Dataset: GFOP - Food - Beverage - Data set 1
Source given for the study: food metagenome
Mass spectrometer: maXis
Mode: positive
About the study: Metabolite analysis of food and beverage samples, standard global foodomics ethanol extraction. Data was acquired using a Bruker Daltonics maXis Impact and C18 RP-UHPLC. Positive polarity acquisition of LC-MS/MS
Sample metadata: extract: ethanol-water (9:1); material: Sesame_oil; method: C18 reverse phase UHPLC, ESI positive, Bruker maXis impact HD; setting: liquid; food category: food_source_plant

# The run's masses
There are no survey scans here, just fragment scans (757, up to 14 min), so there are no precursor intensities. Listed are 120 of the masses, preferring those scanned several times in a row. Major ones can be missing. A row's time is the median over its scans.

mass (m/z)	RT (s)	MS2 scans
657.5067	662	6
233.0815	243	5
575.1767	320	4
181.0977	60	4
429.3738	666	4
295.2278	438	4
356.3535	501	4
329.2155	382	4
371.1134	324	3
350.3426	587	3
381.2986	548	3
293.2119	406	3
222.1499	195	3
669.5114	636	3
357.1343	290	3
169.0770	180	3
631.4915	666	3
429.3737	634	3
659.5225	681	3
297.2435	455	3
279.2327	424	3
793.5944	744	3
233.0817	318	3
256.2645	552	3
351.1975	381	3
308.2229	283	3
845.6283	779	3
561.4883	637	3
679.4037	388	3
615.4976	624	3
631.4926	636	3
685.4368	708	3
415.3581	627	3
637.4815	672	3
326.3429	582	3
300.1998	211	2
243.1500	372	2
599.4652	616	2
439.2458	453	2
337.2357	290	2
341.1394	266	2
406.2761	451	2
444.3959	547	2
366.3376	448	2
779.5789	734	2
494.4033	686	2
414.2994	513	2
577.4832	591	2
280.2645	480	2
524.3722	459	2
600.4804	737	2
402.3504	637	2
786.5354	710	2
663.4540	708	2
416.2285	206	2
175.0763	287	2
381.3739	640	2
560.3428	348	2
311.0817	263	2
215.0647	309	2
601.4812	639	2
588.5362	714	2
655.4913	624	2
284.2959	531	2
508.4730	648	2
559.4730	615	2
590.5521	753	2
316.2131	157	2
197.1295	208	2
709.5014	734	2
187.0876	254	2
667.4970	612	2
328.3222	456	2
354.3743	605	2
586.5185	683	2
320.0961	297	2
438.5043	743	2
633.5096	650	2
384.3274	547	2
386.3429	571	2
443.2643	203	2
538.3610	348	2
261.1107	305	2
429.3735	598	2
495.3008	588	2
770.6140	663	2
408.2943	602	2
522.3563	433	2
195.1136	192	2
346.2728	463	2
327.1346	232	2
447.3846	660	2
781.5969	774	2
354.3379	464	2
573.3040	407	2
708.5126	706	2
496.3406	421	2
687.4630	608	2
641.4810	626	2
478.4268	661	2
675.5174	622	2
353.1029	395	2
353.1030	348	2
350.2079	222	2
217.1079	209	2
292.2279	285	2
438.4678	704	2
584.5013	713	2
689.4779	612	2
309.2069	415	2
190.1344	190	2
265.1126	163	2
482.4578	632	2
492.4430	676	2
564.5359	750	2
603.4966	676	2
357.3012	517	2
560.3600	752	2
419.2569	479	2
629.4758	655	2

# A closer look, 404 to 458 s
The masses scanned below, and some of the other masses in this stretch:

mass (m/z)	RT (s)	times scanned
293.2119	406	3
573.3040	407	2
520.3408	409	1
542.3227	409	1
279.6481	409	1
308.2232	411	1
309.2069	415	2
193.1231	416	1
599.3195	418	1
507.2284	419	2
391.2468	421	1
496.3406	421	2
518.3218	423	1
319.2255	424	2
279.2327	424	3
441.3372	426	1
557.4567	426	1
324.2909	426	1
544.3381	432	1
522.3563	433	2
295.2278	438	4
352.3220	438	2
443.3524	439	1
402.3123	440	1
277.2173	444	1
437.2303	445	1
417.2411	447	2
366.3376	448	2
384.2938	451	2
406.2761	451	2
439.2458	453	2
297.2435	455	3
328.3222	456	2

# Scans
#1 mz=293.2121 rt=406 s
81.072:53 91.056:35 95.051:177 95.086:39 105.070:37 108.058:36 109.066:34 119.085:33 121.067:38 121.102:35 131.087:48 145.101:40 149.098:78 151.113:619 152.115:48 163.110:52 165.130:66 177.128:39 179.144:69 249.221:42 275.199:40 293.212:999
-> Composition C18H29O3+; not identified further. Estimated probability 1.00.
Peak formulas, by exact mass: 91.056 = C7H7+; 95.051 = C6H7O+; 95.086 = C7H11+; 105.070 = C8H9+; 109.066 = C7H9O+; 121.102 = C9H13+; 131.087 = C10H11+; 145.101 = C11H13+; 149.098 = C10H13O+; 151.113 = C10H15O+; 165.130 = C11H17O+; 177.128 = C12H17O+; 179.144 = C12H19O+; 293.212 = C18H29O3+ (precursor)

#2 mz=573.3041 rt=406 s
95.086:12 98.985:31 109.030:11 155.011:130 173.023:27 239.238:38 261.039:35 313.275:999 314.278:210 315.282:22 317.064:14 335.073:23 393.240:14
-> Probably LPI 16:0, C25H49O12P, as [M+H]+. Estimated probability 0.90.
Peak formulas, by exact mass: 155.011 = C3H8O5P+; 313.275 = C19H37O3+

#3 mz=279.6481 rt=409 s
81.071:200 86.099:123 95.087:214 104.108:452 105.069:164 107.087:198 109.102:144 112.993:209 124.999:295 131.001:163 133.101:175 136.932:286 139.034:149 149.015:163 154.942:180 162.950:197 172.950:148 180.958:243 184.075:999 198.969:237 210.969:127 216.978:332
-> No formula scored well. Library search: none.

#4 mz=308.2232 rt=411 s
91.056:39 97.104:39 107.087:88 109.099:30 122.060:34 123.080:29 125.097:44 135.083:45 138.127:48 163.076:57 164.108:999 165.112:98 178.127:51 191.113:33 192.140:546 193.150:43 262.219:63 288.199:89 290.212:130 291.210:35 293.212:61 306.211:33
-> Composition C18H30NO3+; not identified further. Estimated probability 1.00.
Peak formulas, by exact mass: 107.087 = C8H11+; 125.097 = C8H13O+; 163.076 = C10H11O2+; 164.108 = C10H14NO+; 192.140 = C12H18NO+; 262.219 = C17H28NO+ (loss of CH2O2); 290.212 = C18H28NO2+ (loss of H2O)

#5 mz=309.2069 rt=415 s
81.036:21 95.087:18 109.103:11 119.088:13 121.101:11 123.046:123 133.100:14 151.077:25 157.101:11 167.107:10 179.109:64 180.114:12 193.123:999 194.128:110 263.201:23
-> Ion C18H29O4+, likely [M+H]+ of C18H28O4; structure open. Estimated probability 0.79.
Peak formulas, by exact mass: 123.046 = C7H7O2+; 179.109 = C11H15O2+; 193.123 = C12H17O2+

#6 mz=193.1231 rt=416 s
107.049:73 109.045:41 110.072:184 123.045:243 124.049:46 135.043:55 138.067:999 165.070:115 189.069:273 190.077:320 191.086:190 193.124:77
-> Tentative composition C12H17O2+. May be an in-source fragment.

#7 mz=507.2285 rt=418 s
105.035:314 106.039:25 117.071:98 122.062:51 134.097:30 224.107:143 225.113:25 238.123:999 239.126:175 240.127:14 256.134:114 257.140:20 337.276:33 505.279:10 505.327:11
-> C32H30N2O4, seen as [M+H]+. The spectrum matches Asperphenamate, O=C(NC(COC(=O)C(Cc1ccccc1)NC(=O)c1ccccc1)Cc1ccccc1)c1ccccc1 (MSI level 2). Belongs to Organic acids and derivatives / Carboxylic acids and derivatives.
Peak formulas, by exact mass: 105.035 = C7H5O+ benzoyl; 117.071 = C9H9+; 134.097 = C9H12N+; 224.107 = C15H14NO+ from *C(Cc1ccccc1)NC(=O)c1ccccc1; 238.123 = C16H16NO+ from *CC(Cc1ccccc1)NC(=O)c1ccccc1; 256.134 = C16H18NO2+

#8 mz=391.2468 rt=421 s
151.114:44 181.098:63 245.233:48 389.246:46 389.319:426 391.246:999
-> Composition C21H36NaO5+; not identified further. This ion alone may not settle the call.

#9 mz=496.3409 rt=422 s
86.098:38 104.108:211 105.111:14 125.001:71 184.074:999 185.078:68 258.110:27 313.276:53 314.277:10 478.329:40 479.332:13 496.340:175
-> lysophosphatidylcholine; LPC 16:0; C24H50NO7P; [M+H]+.
Peak formulas, by exact mass: 104.108 = C5H14NO+; 125.001 = C2H6O4P+; 184.074 = C5H15NO4P+; 313.276 = C19H37O3+; 496.340 = C24H51NO7P+ (precursor)

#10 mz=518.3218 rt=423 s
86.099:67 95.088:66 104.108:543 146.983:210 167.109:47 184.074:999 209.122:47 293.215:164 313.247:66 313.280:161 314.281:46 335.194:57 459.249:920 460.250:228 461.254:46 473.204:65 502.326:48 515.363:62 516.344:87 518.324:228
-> Elutes with scan 9, and the two masses fit one molecule, C24H50NO7P, as [M+H]+ there and [M+Na]+ here. The ion is then C24H50NNaO7P+.
Peak formulas, by exact mass: 104.108 = C5H14NO+; 146.983 = C2H5NaO4P+; 313.280 = C22H35N+•; 459.249 = C21H41NaO7P+ (loss of C3H9N); 518.324 = C24H50NNaO7P+ (precursor)

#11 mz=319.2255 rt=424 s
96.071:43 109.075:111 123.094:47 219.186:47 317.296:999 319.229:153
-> Tentative composition C20H31O3+. This scan alone may not settle the call. Some main peaks are unassigned, so the spectrum may be mixed.

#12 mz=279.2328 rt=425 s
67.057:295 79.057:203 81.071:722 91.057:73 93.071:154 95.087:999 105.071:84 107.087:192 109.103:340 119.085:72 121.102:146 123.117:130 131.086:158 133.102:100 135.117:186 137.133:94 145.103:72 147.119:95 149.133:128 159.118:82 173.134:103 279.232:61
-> Composition C18H31O2+; not identified further. Estimated probability 1.00. Likely class: Fatty Acyls.
Peak formulas, by exact mass: 81.071 = C6H9+; 93.071 = C7H9+; 95.087 = C7H11+; 105.071 = C8H9+; 107.087 = C8H11+; 109.103 = C8H13+; 121.102 = C9H13+; 123.117 = C9H15+; 131.086 = C10H11+; 133.102 = C10H13+; 135.117 = C10H15+; 137.133 = C10H17+; 145.103 = C11H13+; 147.119 = C11H15+; 149.133 = C11H17+; 279.232 = C18H31O2+ (precursor)

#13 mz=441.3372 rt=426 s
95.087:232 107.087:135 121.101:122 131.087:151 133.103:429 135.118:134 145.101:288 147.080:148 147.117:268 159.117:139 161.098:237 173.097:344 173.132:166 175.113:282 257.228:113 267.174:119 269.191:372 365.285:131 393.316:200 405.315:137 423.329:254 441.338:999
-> Composition C29H45O3+; not identified further. Estimated probability 0.97. Likely class: Steroids and steroid derivatives.
Peak formulas, by exact mass: 95.087 = C7H11+; 107.087 = C8H11+; 121.101 = C9H13+; 131.087 = C10H11+; 133.103 = C10H13+; 135.118 = C10H15+; 145.101 = C11H13+; 147.080 = C10H11O+; 147.117 = C11H15+; 159.117 = C12H15+; 161.098 = C11H13O+; 173.097 = C12H13O+; 175.113 = C12H15O+; 257.228 = C19H29+; 269.191 = C19H25O+; 365.285 = C26H37O+ (loss of C3H8O2); 393.316 = C28H41O+ (loss of CH4O2); 423.329 = C29H43O2+ (loss of H2O); 441.338 = C29H45O3+ (precursor)

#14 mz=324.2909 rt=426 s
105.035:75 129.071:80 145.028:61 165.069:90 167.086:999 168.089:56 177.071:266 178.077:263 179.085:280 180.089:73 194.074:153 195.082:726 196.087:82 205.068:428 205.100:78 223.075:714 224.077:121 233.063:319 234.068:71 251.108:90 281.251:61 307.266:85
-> Ion C20H38NO2+, likely [M+NH4]+ of C20H34O2; structure open. Some main peaks are unassigned, so the spectrum may be mixed.

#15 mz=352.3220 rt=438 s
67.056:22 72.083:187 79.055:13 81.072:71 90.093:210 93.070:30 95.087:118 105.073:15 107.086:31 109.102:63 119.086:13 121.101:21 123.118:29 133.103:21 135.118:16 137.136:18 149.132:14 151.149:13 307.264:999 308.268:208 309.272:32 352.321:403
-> Ion C22H42NO2+, likely [M+H]+ of C22H41NO2; structure open. Estimated probability 0.98. Likely class: Fatty Acyls.
Possible structures for C22H41NO2 [M+H]+ (probability): 2-(dimethylamino)ethyl (9Z,12Z)-octadeca-9,12-dienoate, CCCCCC=CCC=CCCCCCCCC(=O)OCCN(C)C 0.43; CCCCCC=CCC=CCCCCCCCC(=O)OC(C)N(C)C (in silico) 0.07; none of these 0.50
Peak formulas, by exact mass: 90.093 = C4H12NO+; 95.087 = C7H11+; 109.102 = C8H13+; 307.264 = C20H35O2+ (loss of C2H7N); 352.321 = C22H42NO2+ (precursor)

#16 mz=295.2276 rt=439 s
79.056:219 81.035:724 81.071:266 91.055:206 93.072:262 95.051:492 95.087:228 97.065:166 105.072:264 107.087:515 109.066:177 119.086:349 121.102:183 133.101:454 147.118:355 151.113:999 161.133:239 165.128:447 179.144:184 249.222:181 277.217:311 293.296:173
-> Probably FA 18:3;O, C18H30O3, as [M+H]+. Estimated probability 0.70.
Peak formulas, by exact mass: 79.056 = C6H7+; 81.035 = C5H5O+; 81.071 = C6H9+; 91.055 = C7H7+; 95.051 = C6H7O+; 95.087 = C7H11+; 97.065 = C6H9O+; 107.087 = C8H11+; 109.066 = C7H9O+; 119.086 = C9H11+; 121.102 = C9H13+; 133.101 = C10H13+; 147.118 = C11H15+; 151.113 = C10H15O+; 161.133 = C12H17+; 165.128 = C11H17O+; 179.144 = C12H19O+; 249.222 = C17H29O+ (loss of CH2O2); 277.217 = C18H29O2+ (loss of H2O)

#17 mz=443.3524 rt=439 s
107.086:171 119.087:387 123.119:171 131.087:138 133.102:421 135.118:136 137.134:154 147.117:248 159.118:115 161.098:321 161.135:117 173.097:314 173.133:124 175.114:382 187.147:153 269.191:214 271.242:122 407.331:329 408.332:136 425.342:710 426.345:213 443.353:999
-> Composition C29H47O3+; not identified further. Estimated probability 0.99. Likely class: Steroids and steroid derivatives.
Peak formulas, by exact mass: 107.086 = C8H11+; 119.087 = C9H11+; 131.087 = C10H11+; 133.102 = C10H13+; 135.118 = C10H15+; 137.134 = C10H17+; 147.117 = C11H15+; 159.118 = C12H15+; 161.098 = C11H13O+; 161.135 = C12H17+; 173.097 = C12H13O+; 173.133 = C13H17+; 175.114 = C12H15O+; 269.191 = C19H25O+; 407.331 = C29H43O+ (loss of 2 H2O); 425.342 = C29H45O2+ (loss of H2O); 443.353 = C29H47O3+ (precursor)

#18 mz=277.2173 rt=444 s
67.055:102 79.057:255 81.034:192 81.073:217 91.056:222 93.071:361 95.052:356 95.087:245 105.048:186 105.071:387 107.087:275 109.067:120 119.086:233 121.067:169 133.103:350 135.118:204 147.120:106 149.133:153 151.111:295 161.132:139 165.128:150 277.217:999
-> Composition C18H29O2+; not identified further. Estimated probability 1.00.
Peak formulas, by exact mass: 67.055 = C5H7+; 81.034 = C5H5O+; 93.071 = C7H9+; 95.087 = C7H11+; 105.071 = C8H9+; 107.087 = C8H11+; 119.086 = C9H11+; 121.067 = C8H9O+; 133.103 = C10H13+; 135.118 = C10H15+; 149.133 = C11H17+; 165.128 = C11H17O+; 277.217 = C18H29O2+ (precursor)

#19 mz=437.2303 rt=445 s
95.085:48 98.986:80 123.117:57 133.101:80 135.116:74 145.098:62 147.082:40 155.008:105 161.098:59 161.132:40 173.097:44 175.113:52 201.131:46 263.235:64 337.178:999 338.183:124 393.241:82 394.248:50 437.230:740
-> Tentative composition C25H34NaO5+. Estimated probability 0.66.
Peak formulas, by exact mass: 95.085 = C7H11+; 123.117 = C9H15+; 147.082 = C10H11O+; 161.098 = C11H13O+; 173.097 = C12H13O+; 175.113 = C12H15O+; 337.178 = C20H26NaO3+; 393.241 = C24H34NaO3+ (loss of CO2); 437.230 = C25H34NaO5+ (precursor)

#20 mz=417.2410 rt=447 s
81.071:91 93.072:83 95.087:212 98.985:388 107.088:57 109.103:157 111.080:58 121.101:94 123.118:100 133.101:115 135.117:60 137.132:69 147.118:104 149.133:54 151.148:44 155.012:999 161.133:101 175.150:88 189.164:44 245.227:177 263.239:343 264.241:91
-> Tentative composition C21H38O6P+. Estimated probability 0.64.
Possible structures for C21H37O6P [M+H]+ (probability): CPA(18:2(9Z,12Z)/0:0), CCCCCC=CCC=CCCCCCCCC(=O)OCC1COP(=O)(O)O1 0.43; none of these 0.57
Peak formulas, by exact mass: 81.071 = C6H9+; 98.985 = H4O4P+; 111.080 = C7H11O+; 123.118 = C9H15+; 133.101 = C10H13+; 135.117 = C10H15+; 137.132 = C10H17+; 147.118 = C11H15+; 149.133 = C11H17+; 155.012 = C3H8O5P+; 161.133 = C12H17+; 175.150 = C13H19+; 245.227 = C18H29+; 263.239 = C18H31O+

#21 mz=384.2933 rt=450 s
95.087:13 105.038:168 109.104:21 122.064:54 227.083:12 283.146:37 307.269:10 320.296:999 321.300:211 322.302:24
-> Tentative composition C22H42NO2S+. Estimated probability 0.58.
Peak formulas, by exact mass: 105.038 = C4H9OS+; 122.064 = C4H12NOS+; 320.296 = C21H38NO+ (loss of CH4OS)

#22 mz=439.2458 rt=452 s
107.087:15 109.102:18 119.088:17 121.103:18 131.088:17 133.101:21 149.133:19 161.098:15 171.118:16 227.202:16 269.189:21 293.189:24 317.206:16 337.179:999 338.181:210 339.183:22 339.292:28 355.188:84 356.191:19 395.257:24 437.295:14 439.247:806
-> Ion C25H36NaO5+, likely [M+Na]+ of C25H36O5; structure open. Estimated probability 0.93.
Peak formulas, by exact mass: 337.179 = C20H26NaO3+; 439.247 = C25H36NaO5+ (precursor)

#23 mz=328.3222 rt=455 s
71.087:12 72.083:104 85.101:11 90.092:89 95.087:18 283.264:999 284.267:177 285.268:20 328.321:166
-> Composition C20H42NO2+; not identified further. Estimated probability 1.00. Likely class: Fatty Acyls.
Peak formulas, by exact mass: 90.092 = C4H12NO+; 283.264 = C18H35O2+ (loss of C2H7N); 328.321 = C20H42NO2+ (precursor)

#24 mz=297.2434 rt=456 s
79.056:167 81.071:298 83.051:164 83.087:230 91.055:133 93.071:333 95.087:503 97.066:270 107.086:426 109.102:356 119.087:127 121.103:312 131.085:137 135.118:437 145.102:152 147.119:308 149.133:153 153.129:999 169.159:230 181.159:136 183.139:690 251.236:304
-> Composition C18H33O3+; not identified further. Estimated probability 1.00.
Peak formulas, by exact mass: 81.071 = C6H9+; 83.051 = C5H7O+; 83.087 = C6H11+; 91.055 = C7H7+; 93.071 = C7H9+; 95.087 = C7H11+; 97.066 = C6H9O+; 107.086 = C8H11+; 109.102 = C8H13+; 119.087 = C9H11+; 121.103 = C9H13+; 131.085 = C10H11+; 135.118 = C10H15+; 145.102 = C11H13+; 147.119 = C11H15+; 149.133 = C11H17+; 153.129 = C10H17O+; 169.159 = C11H21O+; 181.159 = C12H21O+; 183.139 = C11H19O2+

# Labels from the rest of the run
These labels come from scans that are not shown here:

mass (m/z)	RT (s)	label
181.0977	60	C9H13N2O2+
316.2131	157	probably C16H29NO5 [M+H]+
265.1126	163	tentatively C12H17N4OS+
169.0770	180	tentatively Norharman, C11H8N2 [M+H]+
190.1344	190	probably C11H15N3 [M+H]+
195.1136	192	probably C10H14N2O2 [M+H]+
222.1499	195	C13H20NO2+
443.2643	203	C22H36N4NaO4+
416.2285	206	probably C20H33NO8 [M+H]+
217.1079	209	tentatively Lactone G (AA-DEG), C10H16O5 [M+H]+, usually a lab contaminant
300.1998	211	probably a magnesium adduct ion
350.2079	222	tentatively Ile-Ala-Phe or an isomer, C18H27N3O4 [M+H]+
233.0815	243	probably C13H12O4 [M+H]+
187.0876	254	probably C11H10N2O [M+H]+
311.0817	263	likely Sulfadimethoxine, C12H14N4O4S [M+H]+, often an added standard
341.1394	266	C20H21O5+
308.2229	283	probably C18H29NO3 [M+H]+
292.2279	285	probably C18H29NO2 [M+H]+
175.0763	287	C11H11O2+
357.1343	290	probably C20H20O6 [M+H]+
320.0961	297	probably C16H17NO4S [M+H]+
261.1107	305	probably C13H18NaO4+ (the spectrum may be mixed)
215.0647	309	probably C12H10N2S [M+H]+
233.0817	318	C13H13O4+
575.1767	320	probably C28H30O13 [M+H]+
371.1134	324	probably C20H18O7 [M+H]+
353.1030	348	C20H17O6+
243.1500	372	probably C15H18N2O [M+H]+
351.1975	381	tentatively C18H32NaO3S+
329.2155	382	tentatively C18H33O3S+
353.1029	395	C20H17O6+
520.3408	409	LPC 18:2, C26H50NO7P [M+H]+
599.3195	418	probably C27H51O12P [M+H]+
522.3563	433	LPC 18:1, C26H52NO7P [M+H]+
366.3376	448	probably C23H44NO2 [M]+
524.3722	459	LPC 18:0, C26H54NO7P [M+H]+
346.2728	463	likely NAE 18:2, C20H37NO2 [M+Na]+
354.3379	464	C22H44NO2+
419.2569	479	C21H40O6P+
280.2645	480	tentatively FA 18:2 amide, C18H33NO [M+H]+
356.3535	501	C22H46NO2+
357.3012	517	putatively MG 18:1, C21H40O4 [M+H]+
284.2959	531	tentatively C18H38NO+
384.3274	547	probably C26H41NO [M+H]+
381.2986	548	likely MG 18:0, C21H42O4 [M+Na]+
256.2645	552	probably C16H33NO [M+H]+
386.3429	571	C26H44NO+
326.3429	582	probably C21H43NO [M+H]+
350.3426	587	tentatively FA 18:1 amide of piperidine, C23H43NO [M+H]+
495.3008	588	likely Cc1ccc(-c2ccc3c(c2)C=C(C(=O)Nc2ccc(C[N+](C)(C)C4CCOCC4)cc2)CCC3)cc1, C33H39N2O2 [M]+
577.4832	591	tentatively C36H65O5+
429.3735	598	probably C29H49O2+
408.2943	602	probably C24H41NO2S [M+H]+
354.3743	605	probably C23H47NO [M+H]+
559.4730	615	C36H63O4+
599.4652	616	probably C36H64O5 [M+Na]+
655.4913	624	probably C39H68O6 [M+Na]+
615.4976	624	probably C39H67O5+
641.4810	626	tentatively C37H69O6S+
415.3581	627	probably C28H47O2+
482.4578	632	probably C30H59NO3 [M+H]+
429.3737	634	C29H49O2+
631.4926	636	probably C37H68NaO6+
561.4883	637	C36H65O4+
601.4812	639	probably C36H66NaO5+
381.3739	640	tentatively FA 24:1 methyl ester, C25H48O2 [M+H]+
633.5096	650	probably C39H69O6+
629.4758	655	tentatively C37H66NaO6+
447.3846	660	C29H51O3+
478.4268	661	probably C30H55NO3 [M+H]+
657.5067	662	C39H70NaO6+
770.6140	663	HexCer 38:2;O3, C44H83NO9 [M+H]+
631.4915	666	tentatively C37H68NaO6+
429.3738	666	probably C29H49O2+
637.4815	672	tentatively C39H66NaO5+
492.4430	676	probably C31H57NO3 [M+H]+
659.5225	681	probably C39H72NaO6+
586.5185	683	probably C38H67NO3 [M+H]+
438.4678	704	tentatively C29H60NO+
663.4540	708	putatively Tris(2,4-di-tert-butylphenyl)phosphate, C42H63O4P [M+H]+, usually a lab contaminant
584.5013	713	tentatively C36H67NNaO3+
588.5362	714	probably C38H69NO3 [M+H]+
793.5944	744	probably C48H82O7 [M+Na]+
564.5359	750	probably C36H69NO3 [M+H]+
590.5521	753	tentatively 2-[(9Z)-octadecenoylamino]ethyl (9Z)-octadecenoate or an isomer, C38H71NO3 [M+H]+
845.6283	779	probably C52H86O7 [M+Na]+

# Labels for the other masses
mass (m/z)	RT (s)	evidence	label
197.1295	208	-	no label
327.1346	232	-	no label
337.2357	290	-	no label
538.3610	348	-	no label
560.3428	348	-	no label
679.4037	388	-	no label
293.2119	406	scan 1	C18H29O3+
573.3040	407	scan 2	likely LPI 16:0, C25H49O12P [M+H]+
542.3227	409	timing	probably [M+Na]+ of the molecule that gives 520.3408 (LPC 18:2)
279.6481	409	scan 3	no label
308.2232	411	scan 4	C18H30NO3+
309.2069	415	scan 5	probably C18H28O4 [M+H]+
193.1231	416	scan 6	tentatively C12H17O2+
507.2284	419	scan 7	putatively Asperphenamate, C32H30N2O4 [M+H]+
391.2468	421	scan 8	probably C21H36NaO5+
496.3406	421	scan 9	LPC 16:0, C24H50NO7P [M+H]+
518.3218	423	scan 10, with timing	probably [M+Na]+ of the molecule that gives 496.3406 (LPC 16:0)
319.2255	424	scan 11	tentatively C20H31O3+ (the spectrum may be mixed)
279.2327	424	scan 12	C18H31O2+
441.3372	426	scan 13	C29H45O3+
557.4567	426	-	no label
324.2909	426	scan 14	probably C20H34O2 [M+NH4]+ (the spectrum may be mixed)
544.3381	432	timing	probably [M+Na]+ of the molecule that gives 522.3563 (LPC 18:1)
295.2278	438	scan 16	likely FA 18:3;O, C18H30O3 [M+H]+
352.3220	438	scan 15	probably C22H41NO2 [M+H]+
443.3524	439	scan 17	C29H47O3+
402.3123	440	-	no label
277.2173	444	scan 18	C18H29O2+
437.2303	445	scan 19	tentatively C25H34NaO5+
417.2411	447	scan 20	tentatively C21H38O6P+
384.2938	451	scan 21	tentatively C22H42NO2S+
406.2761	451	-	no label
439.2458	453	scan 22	probably C25H36O5 [M+Na]+
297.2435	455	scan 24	C18H33O3+
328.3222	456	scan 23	C20H42NO2+
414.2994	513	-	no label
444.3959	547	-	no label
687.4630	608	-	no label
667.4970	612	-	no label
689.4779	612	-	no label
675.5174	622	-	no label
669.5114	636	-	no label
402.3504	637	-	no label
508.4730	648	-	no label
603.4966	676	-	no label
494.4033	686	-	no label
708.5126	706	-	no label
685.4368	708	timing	probably [M+Na]+ of the molecule that gives 663.4540 (putatively Tris(2,4-di-tert-butylphenyl)phosphate), usually a lab contaminant
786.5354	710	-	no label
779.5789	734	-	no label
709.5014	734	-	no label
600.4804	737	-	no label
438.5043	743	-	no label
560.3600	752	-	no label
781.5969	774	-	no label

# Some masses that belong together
- At 409 s, 2 masses probably come from one molecule, LPC 18:2 (C26H50NO7P): 520.3408 [M+H]+ and 542.3227 [M+Na]+.
- At 421 s, 2 masses probably come from one molecule, LPC 16:0 (C24H50NO7P): 496.3406 [M+H]+ and 518.3218 [M+Na]+.
- At 433 s, 2 masses probably come from one molecule, LPC 18:1 (C26H52NO7P): 522.3563 [M+H]+ and 544.3381 [M+Na]+.
- At 708 s, 2 masses probably come from one molecule, putatively Tris(2,4-di-tert-butylphenyl)phosphate (C42H63O4P), usually a lab contaminant: 663.4540 [M+H]+ and 685.4368 [M+Na]+.